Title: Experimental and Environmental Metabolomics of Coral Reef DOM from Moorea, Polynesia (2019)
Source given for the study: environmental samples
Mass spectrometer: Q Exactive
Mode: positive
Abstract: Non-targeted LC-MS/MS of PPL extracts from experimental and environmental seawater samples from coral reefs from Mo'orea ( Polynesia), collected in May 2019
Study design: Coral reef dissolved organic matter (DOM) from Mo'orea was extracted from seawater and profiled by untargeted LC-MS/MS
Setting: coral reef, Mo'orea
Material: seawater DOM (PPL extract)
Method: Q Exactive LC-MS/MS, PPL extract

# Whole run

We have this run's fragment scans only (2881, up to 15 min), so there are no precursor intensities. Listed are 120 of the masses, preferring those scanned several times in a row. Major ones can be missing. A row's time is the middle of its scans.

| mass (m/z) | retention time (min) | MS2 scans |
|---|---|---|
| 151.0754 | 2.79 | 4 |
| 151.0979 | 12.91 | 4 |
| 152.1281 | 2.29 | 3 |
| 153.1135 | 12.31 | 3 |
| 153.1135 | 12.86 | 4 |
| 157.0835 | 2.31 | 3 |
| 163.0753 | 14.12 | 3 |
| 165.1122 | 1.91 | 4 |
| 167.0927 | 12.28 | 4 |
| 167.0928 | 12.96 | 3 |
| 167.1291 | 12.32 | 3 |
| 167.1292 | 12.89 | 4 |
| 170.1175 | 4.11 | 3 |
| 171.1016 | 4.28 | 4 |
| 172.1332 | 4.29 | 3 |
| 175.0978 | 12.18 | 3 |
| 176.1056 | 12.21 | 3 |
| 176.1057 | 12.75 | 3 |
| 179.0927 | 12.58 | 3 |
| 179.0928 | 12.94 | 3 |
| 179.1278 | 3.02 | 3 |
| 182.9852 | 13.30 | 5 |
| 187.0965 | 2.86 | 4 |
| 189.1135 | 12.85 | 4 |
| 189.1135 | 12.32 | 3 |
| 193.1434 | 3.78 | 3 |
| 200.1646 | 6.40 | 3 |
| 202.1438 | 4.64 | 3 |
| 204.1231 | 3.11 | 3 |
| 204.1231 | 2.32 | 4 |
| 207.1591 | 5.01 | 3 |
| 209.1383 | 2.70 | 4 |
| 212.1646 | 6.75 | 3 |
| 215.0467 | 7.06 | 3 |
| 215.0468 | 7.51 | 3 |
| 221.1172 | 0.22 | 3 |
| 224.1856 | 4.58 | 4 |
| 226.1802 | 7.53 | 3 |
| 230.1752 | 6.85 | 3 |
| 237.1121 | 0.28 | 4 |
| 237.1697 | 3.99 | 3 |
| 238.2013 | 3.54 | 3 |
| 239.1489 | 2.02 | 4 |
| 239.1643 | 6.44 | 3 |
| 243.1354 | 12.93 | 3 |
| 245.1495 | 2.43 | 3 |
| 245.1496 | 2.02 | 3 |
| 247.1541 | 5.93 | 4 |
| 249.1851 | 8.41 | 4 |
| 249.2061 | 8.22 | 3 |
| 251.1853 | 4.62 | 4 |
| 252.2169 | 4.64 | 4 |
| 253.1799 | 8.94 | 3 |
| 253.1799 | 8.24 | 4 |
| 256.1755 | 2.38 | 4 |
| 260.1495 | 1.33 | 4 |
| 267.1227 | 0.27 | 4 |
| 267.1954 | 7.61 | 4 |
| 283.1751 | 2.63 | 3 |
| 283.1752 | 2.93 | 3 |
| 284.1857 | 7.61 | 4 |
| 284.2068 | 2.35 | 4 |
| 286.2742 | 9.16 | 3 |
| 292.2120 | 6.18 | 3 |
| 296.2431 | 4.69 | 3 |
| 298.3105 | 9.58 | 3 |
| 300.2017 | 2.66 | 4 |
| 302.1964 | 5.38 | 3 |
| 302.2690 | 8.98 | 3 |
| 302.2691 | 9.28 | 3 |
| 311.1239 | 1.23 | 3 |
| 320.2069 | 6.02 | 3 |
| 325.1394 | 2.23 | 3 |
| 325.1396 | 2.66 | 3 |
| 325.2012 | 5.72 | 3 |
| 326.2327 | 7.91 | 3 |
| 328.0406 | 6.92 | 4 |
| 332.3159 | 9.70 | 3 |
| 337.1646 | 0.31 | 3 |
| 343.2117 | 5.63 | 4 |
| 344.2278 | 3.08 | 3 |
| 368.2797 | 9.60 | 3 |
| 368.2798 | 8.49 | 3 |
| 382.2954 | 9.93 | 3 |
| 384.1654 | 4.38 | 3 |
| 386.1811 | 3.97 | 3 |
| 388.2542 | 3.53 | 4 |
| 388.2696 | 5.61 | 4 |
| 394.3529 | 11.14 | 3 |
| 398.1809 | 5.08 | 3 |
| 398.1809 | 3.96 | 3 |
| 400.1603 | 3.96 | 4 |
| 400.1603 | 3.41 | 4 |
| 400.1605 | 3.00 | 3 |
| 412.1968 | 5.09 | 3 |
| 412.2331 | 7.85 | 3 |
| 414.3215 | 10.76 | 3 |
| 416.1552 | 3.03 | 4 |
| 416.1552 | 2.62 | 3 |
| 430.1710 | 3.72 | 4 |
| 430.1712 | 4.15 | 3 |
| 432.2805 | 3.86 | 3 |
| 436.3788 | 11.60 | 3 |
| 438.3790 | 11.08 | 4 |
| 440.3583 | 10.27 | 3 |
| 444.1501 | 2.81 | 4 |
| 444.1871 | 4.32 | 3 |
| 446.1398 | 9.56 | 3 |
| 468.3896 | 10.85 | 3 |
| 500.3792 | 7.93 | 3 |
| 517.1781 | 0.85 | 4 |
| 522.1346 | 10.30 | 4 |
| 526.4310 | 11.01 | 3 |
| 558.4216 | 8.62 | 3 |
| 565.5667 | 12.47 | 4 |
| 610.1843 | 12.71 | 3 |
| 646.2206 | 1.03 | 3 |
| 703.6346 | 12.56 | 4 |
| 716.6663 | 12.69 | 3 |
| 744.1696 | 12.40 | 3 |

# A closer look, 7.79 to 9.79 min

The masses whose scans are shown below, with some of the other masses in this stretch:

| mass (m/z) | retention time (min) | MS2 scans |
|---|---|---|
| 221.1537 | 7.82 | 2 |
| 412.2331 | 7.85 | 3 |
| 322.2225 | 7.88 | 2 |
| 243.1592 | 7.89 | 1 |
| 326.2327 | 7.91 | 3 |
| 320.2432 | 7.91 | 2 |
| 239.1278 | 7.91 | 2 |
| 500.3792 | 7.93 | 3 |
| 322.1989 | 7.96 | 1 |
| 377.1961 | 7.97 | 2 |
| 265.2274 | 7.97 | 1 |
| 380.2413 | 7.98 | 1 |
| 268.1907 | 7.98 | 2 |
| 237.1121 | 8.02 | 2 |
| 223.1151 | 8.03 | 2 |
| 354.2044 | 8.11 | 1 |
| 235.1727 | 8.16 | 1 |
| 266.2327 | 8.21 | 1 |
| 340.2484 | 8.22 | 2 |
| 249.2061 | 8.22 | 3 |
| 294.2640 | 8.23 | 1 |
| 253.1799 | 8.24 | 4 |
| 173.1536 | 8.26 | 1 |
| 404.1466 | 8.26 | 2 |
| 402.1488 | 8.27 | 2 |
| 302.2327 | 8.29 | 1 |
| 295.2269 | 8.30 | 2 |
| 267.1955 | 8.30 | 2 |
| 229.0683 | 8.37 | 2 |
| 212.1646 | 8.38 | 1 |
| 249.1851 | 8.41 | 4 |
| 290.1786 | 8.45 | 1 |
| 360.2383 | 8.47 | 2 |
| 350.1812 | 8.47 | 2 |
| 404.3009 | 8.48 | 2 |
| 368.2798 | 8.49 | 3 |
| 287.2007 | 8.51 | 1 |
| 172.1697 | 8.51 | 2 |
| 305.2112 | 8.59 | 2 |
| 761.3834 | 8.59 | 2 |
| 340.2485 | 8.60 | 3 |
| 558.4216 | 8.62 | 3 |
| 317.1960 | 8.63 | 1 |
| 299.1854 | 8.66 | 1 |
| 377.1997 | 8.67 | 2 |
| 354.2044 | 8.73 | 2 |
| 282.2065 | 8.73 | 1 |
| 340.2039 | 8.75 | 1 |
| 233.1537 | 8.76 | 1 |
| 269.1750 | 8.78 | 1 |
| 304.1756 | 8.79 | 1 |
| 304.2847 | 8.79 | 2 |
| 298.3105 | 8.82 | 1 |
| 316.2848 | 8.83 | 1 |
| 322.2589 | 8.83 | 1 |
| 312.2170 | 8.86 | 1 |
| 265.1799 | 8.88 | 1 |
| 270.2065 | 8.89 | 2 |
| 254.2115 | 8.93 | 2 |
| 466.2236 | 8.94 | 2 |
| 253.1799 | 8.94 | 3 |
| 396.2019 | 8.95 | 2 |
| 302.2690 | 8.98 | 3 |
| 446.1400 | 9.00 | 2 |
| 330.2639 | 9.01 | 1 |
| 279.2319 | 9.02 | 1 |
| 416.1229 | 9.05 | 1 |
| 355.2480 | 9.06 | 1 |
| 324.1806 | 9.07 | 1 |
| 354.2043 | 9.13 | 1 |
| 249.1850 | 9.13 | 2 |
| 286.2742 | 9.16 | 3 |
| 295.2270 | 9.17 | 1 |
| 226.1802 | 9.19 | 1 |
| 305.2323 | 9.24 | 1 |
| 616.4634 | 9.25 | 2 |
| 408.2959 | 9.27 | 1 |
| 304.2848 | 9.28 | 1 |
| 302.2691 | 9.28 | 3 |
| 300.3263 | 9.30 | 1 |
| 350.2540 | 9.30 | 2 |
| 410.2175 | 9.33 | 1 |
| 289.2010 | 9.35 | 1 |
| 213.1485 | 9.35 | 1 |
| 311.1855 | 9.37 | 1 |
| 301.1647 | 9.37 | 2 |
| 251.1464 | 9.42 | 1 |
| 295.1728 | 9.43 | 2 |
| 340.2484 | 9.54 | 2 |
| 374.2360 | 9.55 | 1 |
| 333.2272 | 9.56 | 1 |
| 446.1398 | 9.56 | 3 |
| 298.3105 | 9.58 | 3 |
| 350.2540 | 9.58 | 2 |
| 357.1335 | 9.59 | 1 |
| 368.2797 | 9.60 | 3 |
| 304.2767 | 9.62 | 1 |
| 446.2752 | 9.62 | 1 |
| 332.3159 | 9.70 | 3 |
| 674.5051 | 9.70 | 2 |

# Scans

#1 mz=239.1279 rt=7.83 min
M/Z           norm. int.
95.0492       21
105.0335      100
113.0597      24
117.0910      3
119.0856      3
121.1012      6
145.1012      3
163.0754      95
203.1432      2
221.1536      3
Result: Likely formula C13H18O4 ([M+H]+, ion C13H19O4+). (p = 0.99).
Peak formulas, by exact mass: 95.0492: C6H7O+ | 105.0335: C7H5O+ | 113.0597: C6H9O2+ | 163.0754: C10H11O2+ (C3H8O2 lost)

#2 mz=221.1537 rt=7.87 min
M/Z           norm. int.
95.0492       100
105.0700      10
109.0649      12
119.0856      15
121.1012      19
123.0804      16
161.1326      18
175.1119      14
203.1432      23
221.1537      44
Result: The ion is C14H21O2+. (p = 1.00).
Peak formulas, by exact mass: 95.0492: C6H7O+ | 105.0700: C8H9+ | 109.0649: C7H9O+ | 119.0856: C9H11+ | 161.1326: C12H17+ (C2H4O2 lost) | 175.1119: C12H15O+ (C2H6O lost) | 203.1432: C14H19O+ (H2O lost) | 221.1537: precursor

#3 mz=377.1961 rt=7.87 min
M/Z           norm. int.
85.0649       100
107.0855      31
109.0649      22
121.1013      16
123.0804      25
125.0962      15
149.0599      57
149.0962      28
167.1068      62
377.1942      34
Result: The ion is C21H29O6+. (p = 0.97).
Peak formulas, by exact mass: 85.0649: C5H9O+ | 107.0855: C8H11+ | 109.0649: C7H9O+ | 125.0962: C8H13O+ | 149.0599: C9H9O2+ | 149.0962: C10H13O+ | 167.1068: C10H15O2+ | 377.1942: precursor

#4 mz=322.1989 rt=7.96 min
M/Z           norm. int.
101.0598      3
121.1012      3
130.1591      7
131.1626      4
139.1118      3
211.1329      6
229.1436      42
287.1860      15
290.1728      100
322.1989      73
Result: Best ion formula, uncertain: C16H29NNaO4+. (p = 0.55).
Peak formulas, by exact mass: 130.1591: C8H20N+ | 211.1329: C12H19O3+ | 229.1436: C12H21O4+ (C4H8NNa lost) | 290.1728: C15H25NNaO3+ (CH4O lost) | 322.1989: precursor

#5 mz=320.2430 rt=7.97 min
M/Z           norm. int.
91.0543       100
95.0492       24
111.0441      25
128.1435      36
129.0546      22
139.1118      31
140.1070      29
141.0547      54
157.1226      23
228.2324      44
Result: Best ion formula, uncertain: C16H34NO5+. Another ion of the same compound would help confirm this. (p = 0.86).
Peak formulas, by exact mass: 91.0543: C7H7+ | 95.0492: C6H7O+ | 111.0441: C6H7O2+ | 128.1435: C8H18N+ | 129.0546: C6H9O3+ | 139.1118: C9H15O+ | 140.1070: C8H14NO+ | 141.0547: C7H9O3+ | 157.1226: C9H17O2+ | 228.2324: C14H30NO+ (C2H4O4 lost)

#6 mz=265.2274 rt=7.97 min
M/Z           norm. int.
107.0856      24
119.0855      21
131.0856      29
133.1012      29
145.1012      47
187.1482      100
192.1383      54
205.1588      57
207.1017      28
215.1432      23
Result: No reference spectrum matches. Tentative formulas, best first: C16H29N2O+ 0.32. Fragments with one fitting formula: 133.1012 C10H13+, 119.0855 C9H11+, 107.0856 C8H11+.

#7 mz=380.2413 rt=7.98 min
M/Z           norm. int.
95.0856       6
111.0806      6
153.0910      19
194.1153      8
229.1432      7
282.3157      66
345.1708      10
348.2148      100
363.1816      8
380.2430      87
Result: Likely formula C19H35NO5 ([M+Na]+, ion C19H35NNaO5+). (p = 0.85).
Peak formulas, by exact mass: 95.0856: C7H11+ | 111.0806: C7H11O+ | 153.0910: C9H13O2+ | 194.1153: C9H17NNaO2+ | 229.1432: C12H21O4+ | 348.2148: C18H31NNaO4+ (CH4O lost) | 380.2430: precursor

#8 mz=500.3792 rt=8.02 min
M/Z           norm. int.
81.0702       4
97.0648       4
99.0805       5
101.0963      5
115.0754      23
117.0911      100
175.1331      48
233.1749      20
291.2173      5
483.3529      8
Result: [M+NH4]+ of C24H50O9, probably PPG (8), CC(O)COC(C)COC(C)COC(C)COC(C)COC(C)COC(C)COC(C)CO. (p = 0.75). Likely class: Organooxygen compounds.
Possible structures for C24H50O9 [M+NH4]+ (probability): PPG (8), CC(O)COC(C)COC(C)COC(C)COC(C)COC(C)COC(C)COC(C)CO (0.75) | OCCCOCCCOCCCOCCCOCCCOCCCOCCCOCCCO (0.05) | CC(O)COC(C)COC(C)COC(C)COCC(C)OCC(C)OCC(C)OCC(C)O (0.04) | not listed (0.16)
Peak formulas, by exact mass: 97.0648: C6H9O+ | 99.0805: C6H11O+ | 101.0963: C6H13O+ | 115.0754: C6H11O2+ | 117.0911: C6H13O2+ | 175.1331: C9H19O3+ | 233.1749: C12H25O4+ | 483.3529: C24H51O9+ (NH3 lost)

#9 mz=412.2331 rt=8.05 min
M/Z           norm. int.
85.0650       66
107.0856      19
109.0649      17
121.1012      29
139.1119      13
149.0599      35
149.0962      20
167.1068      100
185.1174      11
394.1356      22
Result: Likely formula C21H30O7 ([M+NH4]+, ion C21H34NO7+). (p = 0.87).
Peak formulas, by exact mass: 85.0650: C5H9O+ | 107.0856: C8H11+ | 109.0649: C7H9O+ | 139.1119: C9H15O+ | 149.0599: C9H9O2+ | 149.0962: C10H13O+ | 167.1068: C10H15O2+ | 185.1174: C10H17O3+

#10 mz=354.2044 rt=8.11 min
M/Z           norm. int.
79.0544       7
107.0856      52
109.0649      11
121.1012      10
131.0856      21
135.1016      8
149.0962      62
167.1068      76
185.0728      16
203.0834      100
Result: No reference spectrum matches. No formula scored well. Fragments with one fitting formula: 167.1068 C10H15O2+, 149.0962 C10H13O+, 135.1016 C6H15O3+, 131.0856 C10H11+, 109.0649 C7H9O+, 107.0856 C8H11+, 79.0544 C6H7+.

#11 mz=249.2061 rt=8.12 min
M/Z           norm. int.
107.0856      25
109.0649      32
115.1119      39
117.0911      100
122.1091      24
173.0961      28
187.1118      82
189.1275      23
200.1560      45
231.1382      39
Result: Likely formula C13H28O4 ([M+H]+, ion C13H29O4+).

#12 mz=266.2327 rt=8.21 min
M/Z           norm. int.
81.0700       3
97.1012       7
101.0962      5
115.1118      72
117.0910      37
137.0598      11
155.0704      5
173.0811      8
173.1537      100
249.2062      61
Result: Comes out with scan 11, and the two masses fit one molecule, C13H28O4, as [M+H]+ there and [M+NH4]+ here. [M+NH4]+ of C13H28O4, probably Tri(propylene glycol) butyl ether, CCCCOCC(C)OCC(C)OCC(C)O. (p = 0.70). Likely class: Organooxygen compounds.
Possible structures for C13H28O4 [M+NH4]+ (probability): Tri(propylene glycol) butyl ether, CCCCOCC(C)OCC(C)OCC(C)O (0.70) | 3-[3-(3-butoxypropoxy)propoxy]propan-1-ol, CCCCOCCCOCCCOCCCO (0.08) | not listed (0.22)
Peak formulas, by exact mass: 97.1012: C7H13+ | 101.0962: C6H13O+ | 115.1118: C7H15O+ (piece *C(C)COCCCC) | 117.0910: C6H13O2+ (piece *CC(C)OCC(C)O) | 173.1537: C10H21O2+ (piece *C(C)COC(C)COCCCC) | 249.2062: C13H29O4+ (NH3 lost)

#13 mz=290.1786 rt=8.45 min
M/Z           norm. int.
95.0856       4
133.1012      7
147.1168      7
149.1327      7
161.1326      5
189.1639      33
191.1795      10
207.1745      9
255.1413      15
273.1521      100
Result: Likely formula C14H24O3S ([M+NH4]+, ion C14H28NO3S+). (p = 0.97).
Peak formulas, by exact mass: 95.0856: C7H11+ | 133.1012: C10H13+ | 147.1168: C11H15+ | 149.1327: C11H17+ | 161.1326: C12H17+ | 189.1639: C14H21+ | 191.1795: C14H23+ | 207.1745: C14H23O+ | 255.1413: C14H23O2S+ (H2O + NH3 lost) | 273.1521: C14H25O3S+ (NH3 lost)

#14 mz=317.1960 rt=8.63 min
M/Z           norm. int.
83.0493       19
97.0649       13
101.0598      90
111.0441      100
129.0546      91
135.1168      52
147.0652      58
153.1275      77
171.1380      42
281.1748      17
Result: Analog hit: 3-hydroxydecanoyl glutamic acid | CCCCCCCC(O)CC(=O)NC(CCC(=O)O)C(=O)O | [M+H]+ | delta -0.9952 | +CH -N. 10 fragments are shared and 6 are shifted. That gives C16H28O6 ([M+H]+). The formula is firmer than the structure.
Peak formulas, by exact mass: 83.0493: C5H7O+ | 97.0649: C6H9O+ | 101.0598: C5H9O2+ | 129.0546: C6H9O3+ | 135.1168: C10H15+ | 147.0652: C6H11O4+ | 153.1275: C10H17O+ | 281.1748: C16H25O4+ (2 H2O lost)

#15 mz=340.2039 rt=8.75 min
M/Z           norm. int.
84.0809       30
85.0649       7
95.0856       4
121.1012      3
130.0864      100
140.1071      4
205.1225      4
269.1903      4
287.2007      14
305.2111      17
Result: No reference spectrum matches. Tentative formulas, best first: C19H31ClNO2+ 0.24. Fragments with one fitting formula: 130.0864 C6H12NO2+, 85.0649 C5H9O+, 84.0809 C5H10N+. Commonly read as 84.0809 (lysine or pipecolate immonium), though other structures fit.

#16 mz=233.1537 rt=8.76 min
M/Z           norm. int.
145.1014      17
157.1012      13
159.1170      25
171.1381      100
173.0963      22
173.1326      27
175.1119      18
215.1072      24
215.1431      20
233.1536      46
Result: The ion is C15H21O2+. (p = 1.00).
Peak formulas, by exact mass: 145.1014: C11H13+ (C4H8O2 lost) | 157.1012: C12H13+ (C3H8O2 lost) | 159.1170: C12H15+ (C3H6O2 lost) | 173.0963: C12H13O+ (C3H8O lost) | 173.1326: C13H17+ (C2H4O2 lost) | 175.1119: C12H15O+ (C3H6O lost) | 215.1431: C15H19O+ (H2O lost) | 233.1536: precursor

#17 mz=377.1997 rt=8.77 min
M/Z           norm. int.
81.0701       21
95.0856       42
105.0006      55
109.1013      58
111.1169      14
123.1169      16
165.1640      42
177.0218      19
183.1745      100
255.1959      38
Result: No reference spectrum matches. Tentative formulas, best first: C18H33O6S+ 0.20. Fragments with one fitting formula: 165.1640 C12H21+, 123.1169 C9H15+, 111.1169 C8H15+, 109.1013 C8H13+, 95.0856 C7H11+, 81.0701 C6H9+.

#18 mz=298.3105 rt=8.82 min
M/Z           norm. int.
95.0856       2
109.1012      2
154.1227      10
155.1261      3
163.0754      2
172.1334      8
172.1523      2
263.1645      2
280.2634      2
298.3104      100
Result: Best ion formula, uncertain: C19H40NO+.

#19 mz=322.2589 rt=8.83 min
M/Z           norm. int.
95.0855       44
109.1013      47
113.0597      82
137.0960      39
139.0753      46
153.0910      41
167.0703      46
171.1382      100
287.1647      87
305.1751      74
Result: The ion is C16H36NO5+. A better scan would help confirm this. (p = 0.98).
Peak formulas, by exact mass: 95.0855: C7H11+ | 109.1013: C8H13+ | 113.0597: C6H9O2+ | 137.0960: C9H13O+ | 139.0753: C8H11O2+ | 153.0910: C9H13O2+ | 171.1382: C10H19O2+

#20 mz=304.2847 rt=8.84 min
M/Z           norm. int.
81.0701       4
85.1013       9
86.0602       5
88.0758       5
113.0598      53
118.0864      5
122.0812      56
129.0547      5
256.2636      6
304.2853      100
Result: Best ion formula, uncertain: C17H38NO3+. (p = 0.55).
Possible structures for C17H37NO3 [M+H]+ (probability): N,N-bis(2-hydroxyethyl)tridecan-1-amine oxide, CCCCCCCCCCCCC[N+]([O-])(CCO)CCO (0.44) | not listed (0.56)
Peak formulas, by exact mass: 81.0701: C6H9+ | 85.1013: C6H13+ | 86.0602: C4H8NO+ | 88.0758: C4H10NO+ | 113.0598: C6H9O2+ | 118.0864: C5H12NO2+ | 122.0812: C4H12NO3+ | 256.2636: C16H34NO+ (CH4O2 lost) | 304.2853: precursor

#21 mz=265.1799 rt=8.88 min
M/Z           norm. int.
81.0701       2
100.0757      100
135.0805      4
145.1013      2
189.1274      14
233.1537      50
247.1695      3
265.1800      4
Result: The ion is C16H25O3+. Much of the strong signal is not assigned to this ion.

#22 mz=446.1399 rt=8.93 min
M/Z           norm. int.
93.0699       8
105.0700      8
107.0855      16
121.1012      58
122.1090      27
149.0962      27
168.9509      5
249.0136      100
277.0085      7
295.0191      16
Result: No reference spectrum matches. No formula scored well. Fragments with one fitting formula: 149.0962 C10H13O+, 107.0855 C8H11+, 105.0700 C8H9+, 93.0699 C7H9+.

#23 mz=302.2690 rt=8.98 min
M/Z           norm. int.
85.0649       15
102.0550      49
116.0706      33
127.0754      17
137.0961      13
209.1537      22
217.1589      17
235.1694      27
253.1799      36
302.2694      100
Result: [M+H]+ of C17H35NO3; probably CCCCCCCCCCCCCNC(C(=O)O)C(C)O or a near isomer. (p = 0.76).
Possible structures for C17H35NO3 [M+H]+ (probability): CCCCCCCCCCCCCNC(C(=O)O)C(C)O (0.31) | not listed (0.69)
Peak formulas, by exact mass: 85.0649: C5H9O+ | 102.0550: C4H8NO2+ | 116.0706: C5H10NO2+ | 127.0754: C7H11O2+ | 137.0961: C9H13O+ | 302.2694: precursor

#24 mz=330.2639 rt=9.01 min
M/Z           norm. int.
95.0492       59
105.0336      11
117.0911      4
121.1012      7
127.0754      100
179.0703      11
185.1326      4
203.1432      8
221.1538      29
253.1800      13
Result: Likely formula C18H32O4 ([M+NH4]+, ion C18H36NO4+). (p = 0.89).
Peak formulas, by exact mass: 95.0492: C6H7O+ | 105.0336: C7H5O+ | 127.0754: C7H11O2+ | 253.1800: C15H25O3+

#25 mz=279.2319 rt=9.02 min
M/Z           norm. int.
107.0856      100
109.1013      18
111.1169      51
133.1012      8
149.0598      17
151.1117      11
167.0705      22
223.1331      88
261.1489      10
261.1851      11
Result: Best ion formula, uncertain: C18H31O2+. This spectrum alone may not be enough to confirm it. (p = 0.54).
Peak formulas, by exact mass: 107.0856: C8H11+ | 109.1013: C8H13+ | 111.1169: C8H15+ | 133.1012: C10H13+ | 151.1117: C10H15O+

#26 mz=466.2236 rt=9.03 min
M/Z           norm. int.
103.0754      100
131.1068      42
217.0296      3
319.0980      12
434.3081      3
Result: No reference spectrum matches. Tentative formulas, best first: C22H37NNaO6S+ 0.12. Fragments with one fitting formula: 131.1068 C7H15O2+, 103.0754 C5H11O2+.

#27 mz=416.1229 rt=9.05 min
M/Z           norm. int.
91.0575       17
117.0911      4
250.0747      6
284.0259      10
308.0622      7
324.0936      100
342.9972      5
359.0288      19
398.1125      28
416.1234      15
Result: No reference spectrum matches. No formula scored well. Precursor loses H2O to 398.1125.

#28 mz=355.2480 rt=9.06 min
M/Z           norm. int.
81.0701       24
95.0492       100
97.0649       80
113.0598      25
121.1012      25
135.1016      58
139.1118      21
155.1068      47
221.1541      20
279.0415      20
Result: Likely formula C20H34O5 ([M+H]+, ion C20H35O5+). (p = 0.78).
Peak formulas, by exact mass: 81.0701: C6H9+ | 95.0492: C6H7O+ | 97.0649: C6H9O+ | 113.0598: C6H9O2+ | 135.1016: C6H15O3+ | 139.1118: C9H15O+ | 155.1068: C9H15O2+ | 221.1541: C14H21O2+

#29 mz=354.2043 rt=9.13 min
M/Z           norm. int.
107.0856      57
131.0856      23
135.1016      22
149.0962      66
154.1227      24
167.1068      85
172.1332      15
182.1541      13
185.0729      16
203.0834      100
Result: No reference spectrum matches. No formula scored well. Fragments with one fitting formula: 172.1332 C9H18NO2+, 167.1068 C10H15O2+, 154.1227 C9H16NO+, 149.0962 C10H13O+, 135.1016 C6H15O3+, 131.0856 C10H11+, 107.0856 C8H11+.

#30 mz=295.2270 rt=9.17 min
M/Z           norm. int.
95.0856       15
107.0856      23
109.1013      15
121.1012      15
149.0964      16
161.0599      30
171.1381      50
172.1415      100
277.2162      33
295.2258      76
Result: The ion is C18H31O3+. (p = 1.00).
Peak formulas, by exact mass: 95.0856: C7H11+ | 107.0856: C8H11+ | 109.1013: C8H13+ | 149.0964: C10H13O+ | 171.1381: C10H19O2+ | 277.2162: C18H29O2+ (H2O lost) | 295.2258: precursor

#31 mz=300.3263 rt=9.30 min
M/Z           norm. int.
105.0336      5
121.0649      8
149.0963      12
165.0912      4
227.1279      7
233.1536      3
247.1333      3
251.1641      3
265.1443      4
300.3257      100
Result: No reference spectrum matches. No formula scored well.

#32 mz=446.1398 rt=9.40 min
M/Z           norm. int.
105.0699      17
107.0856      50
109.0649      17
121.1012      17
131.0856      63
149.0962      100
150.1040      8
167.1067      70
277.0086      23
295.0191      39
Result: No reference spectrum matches. No formula scored well. Fragments with one fitting formula: 167.1067 C10H15O2+, 149.0962 C10H13O+, 131.0856 C10H11+, 109.0649 C7H9O+, 107.0856 C8H11+, 105.0699 C8H9+.

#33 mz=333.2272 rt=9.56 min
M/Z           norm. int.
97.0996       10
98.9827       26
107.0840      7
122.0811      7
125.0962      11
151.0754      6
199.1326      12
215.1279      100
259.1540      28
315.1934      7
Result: The ion is C17H33O6+. Another ion of the same compound would help confirm this. (p = 0.91).
Peak formulas, by exact mass: 125.0962: C8H13O+ | 151.0754: C9H11O2+ | 199.1326: C11H19O3+ | 215.1279: C11H19O4+ | 259.1540: C13H23O5+ (C4H10O lost)

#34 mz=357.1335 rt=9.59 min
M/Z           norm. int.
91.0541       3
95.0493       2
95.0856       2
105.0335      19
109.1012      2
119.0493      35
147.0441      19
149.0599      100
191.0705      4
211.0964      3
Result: The ion is C20H21O6+. (p = 0.98).
Peak formulas, by exact mass: 105.0335: C7H5O+ | 119.0493: C8H7O+ | 147.0441: C9H7O2+ | 149.0599: C9H9O2+

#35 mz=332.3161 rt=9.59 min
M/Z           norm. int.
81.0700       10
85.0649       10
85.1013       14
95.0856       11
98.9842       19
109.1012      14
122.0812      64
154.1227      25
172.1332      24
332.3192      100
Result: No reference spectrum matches. Tentative formulas, best first: C19H42NO3+ 0.79. If C19H42NO3+: assigned product ions: 172.1332 C9H18NO2+, 154.1227 C9H16NO+, 122.0812 C4H12NO3+, 109.1012 C8H13+, 95.0856 C7H11+, 85.1013 C6H13+, 85.0649 C5H9O+, 81.0700 C6H9+.

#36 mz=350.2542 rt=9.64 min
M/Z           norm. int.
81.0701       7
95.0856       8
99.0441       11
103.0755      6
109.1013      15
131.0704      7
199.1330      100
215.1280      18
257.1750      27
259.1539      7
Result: The ion is C17H36NO6+. A better scan would help confirm this. Much of the strong signal is not assigned to this ion.

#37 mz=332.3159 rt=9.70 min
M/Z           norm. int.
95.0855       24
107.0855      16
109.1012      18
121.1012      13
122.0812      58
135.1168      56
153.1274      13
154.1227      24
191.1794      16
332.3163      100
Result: Best ion formula, uncertain: C19H42NO3+. A better scan would help confirm this. (p = 0.67).
Peak formulas, by exact mass: 95.0855: C7H11+ | 107.0855: C8H11+ | 109.1012: C8H13+ | 122.0812: C4H12NO3+ | 135.1168: C10H15+ | 153.1274: C10H17O+ | 154.1227: C9H16NO+ | 332.3163: precursor

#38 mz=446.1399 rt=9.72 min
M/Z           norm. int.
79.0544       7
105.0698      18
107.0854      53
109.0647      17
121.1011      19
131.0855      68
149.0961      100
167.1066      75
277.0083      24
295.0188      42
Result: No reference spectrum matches. No formula scored well. Fragments with one fitting formula: 149.0961 C10H13O+, 131.0855 C10H11+, 109.0647 C7H9O+, 107.0854 C8H11+, 105.0698 C8H9+, 79.0544 C6H7+.

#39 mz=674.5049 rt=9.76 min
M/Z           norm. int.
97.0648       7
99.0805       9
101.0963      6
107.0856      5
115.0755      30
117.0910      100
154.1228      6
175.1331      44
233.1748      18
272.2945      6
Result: Tentatively PPG (11), CC(O)COC(C)COC(C)COC(C)COC(C)COC(C)COC(C)COC(C)COC(C)COC(C)COC(C)CO (C33H68O12, [M+NH4]+). (p = 0.68).
Possible structures for C33H68O12 [M+NH4]+ (probability): PPG (11), CC(O)COC(C)COC(C)COC(C)COC(C)COC(C)COC(C)COC(C)COC(C)COC(C)COC(C)CO (0.68) | not listed (0.32)
Peak formulas, by exact mass: 97.0648: C6H9O+ | 99.0805: C6H11O+ | 101.0963: C6H13O+ | 107.0856: C8H11+ | 115.0755: C6H11O2+ | 117.0910: C6H13O2+ | 154.1228: C9H16NO+ | 175.1331: C9H19O3+ | 233.1748: C12H25O4+ | 272.2945: C17H38NO+

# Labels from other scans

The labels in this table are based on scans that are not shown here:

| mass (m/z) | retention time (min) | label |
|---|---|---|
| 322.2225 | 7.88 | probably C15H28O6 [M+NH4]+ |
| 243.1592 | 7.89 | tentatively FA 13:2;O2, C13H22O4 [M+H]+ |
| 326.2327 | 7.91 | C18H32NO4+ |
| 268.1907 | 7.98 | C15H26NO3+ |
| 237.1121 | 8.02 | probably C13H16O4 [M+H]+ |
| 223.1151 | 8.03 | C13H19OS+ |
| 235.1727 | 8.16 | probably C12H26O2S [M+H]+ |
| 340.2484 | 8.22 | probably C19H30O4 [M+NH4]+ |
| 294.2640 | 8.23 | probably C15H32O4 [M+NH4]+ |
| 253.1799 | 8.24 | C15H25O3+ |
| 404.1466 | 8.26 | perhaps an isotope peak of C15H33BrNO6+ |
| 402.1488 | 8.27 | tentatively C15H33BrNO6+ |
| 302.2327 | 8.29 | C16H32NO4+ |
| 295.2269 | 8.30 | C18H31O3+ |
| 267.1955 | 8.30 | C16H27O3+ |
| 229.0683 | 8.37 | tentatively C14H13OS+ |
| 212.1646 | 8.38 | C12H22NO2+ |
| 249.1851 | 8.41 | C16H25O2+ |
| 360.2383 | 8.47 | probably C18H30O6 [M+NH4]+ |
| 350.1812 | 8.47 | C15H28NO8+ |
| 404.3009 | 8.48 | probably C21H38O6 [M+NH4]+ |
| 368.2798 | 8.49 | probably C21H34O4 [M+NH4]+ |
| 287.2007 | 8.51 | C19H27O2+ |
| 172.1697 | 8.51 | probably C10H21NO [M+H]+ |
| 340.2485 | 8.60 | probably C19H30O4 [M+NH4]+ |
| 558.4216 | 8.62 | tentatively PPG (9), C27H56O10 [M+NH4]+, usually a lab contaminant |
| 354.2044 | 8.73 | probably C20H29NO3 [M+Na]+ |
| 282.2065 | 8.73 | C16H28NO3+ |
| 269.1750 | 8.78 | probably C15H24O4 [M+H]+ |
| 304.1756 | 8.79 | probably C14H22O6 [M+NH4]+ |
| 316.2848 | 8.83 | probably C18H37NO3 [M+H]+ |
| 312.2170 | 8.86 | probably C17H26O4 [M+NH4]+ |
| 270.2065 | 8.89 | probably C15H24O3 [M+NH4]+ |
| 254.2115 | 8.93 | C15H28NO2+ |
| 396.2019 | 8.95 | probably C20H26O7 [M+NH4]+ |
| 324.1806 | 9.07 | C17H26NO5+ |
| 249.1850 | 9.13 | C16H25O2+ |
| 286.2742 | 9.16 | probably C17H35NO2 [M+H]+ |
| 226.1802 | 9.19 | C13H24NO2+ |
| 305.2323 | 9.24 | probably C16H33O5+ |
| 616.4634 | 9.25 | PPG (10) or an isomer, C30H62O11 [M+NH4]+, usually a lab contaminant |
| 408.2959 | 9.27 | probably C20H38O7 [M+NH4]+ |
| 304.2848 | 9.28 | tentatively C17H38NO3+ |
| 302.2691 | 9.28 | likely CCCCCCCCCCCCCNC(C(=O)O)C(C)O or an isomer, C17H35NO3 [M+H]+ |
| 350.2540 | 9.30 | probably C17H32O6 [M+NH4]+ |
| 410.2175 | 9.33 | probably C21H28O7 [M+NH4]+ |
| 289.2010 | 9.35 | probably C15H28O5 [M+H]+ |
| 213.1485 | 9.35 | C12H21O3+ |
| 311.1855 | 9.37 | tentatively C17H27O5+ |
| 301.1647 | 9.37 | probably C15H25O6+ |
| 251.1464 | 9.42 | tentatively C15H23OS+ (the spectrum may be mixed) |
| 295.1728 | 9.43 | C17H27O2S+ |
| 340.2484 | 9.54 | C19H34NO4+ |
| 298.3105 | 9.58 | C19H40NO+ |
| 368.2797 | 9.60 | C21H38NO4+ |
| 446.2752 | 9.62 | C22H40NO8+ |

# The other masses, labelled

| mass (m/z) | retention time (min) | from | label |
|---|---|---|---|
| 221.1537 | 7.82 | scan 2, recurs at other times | C14H21O2+ (perhaps background, or a peak's tail) |
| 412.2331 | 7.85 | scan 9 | probably C21H30O7 [M+NH4]+ |
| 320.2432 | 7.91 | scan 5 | tentatively C16H34NO5+ |
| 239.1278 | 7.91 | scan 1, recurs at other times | probably C13H18O4 [M+H]+ (perhaps background, or a peak's tail) |
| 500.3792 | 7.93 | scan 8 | likely PPG (8), C24H50O9 [M+NH4]+, usually a lab contaminant |
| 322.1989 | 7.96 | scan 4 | tentatively C16H29NNaO4+ |
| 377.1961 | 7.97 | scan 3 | C21H29O6+ |
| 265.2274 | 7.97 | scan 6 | unassigned |
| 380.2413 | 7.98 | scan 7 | probably C19H35NO5 [M+Na]+ |
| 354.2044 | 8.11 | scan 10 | unassigned |
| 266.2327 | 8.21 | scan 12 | likely Tri(propylene glycol) butyl ether, C13H28O4 [M+NH4]+, usually a lab contaminant |
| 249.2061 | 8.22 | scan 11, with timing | probably [M+H]+ of the molecule that gives 266.2327 (likely Tri(propylene glycol) butyl ether), usually a lab contaminant |
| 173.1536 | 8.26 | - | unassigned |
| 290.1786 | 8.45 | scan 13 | probably C14H24O3S [M+NH4]+ |
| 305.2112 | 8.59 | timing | probably [M+H-H2O]+ of the molecule that gives 340.2485 (C19H30O4) |
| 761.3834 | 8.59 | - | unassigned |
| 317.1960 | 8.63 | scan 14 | probably C16H28O6 [M+H]+ |
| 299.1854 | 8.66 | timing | probably [M+H-H2O]+ of the molecule that gives 317.1960 (C16H28O6) |
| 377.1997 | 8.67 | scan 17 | unassigned |
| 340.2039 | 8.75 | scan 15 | unassigned |
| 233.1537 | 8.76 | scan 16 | C15H21O2+ |
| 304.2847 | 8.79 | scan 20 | tentatively C17H38NO3+ |
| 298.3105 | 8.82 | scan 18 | tentatively C19H40NO+ |
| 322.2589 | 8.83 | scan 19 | probably C16H36NO5+ |
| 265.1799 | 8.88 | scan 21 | probably C16H25O3+ (the spectrum may be mixed) |
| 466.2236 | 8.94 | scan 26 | unassigned |
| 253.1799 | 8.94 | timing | probably [M+H]+ of the molecule that gives 270.2065 (C15H24O3) |
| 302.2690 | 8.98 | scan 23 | likely CCCCCCCCCCCCCNC(C(=O)O)C(C)O or an isomer, C17H35NO3 [M+H]+ |
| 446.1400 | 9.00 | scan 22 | unassigned |
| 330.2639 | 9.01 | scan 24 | probably C18H32O4 [M+NH4]+ |
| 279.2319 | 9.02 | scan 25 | tentatively C18H31O2+ |
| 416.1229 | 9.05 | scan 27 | unassigned |
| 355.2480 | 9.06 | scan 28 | probably C20H34O5 [M+H]+ |
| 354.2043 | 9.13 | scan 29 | unassigned |
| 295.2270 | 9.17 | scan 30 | C18H31O3+ |
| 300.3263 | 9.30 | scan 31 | unassigned |
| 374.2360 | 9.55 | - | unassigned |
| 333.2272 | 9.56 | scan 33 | probably C17H33O6+ |
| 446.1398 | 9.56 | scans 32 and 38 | unassigned |
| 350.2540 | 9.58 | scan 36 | probably C17H36NO6+ (the spectrum may be mixed) |
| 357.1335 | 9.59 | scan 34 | C20H21O6+ |
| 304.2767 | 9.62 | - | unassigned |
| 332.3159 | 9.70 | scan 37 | tentatively C19H42NO3+ |
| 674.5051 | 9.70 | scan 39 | tentatively PPG (11), C33H68O12 [M+NH4]+, usually a lab contaminant |

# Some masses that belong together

- At 8.21 min, 2 masses probably come from one molecule, likely Tri(propylene glycol) butyl ether (C13H28O4), usually a lab contaminant: 266.2327 [M+NH4]+ and 249.2061 [M+H]+.
- At 8.60 min, 2 masses probably come from one molecule, C19H30O4: 340.2485 [M+NH4]+ and 305.2112 [M+H-H2O]+.
- At 8.63 min, 2 masses probably come from one molecule, C16H28O6: 317.1960 [M+H]+ and 299.1854 [M+H-H2O]+.
- At 8.89 min, 2 masses probably come from one molecule, C15H24O3: 270.2065 [M+NH4]+ and 253.1799 [M+H]+.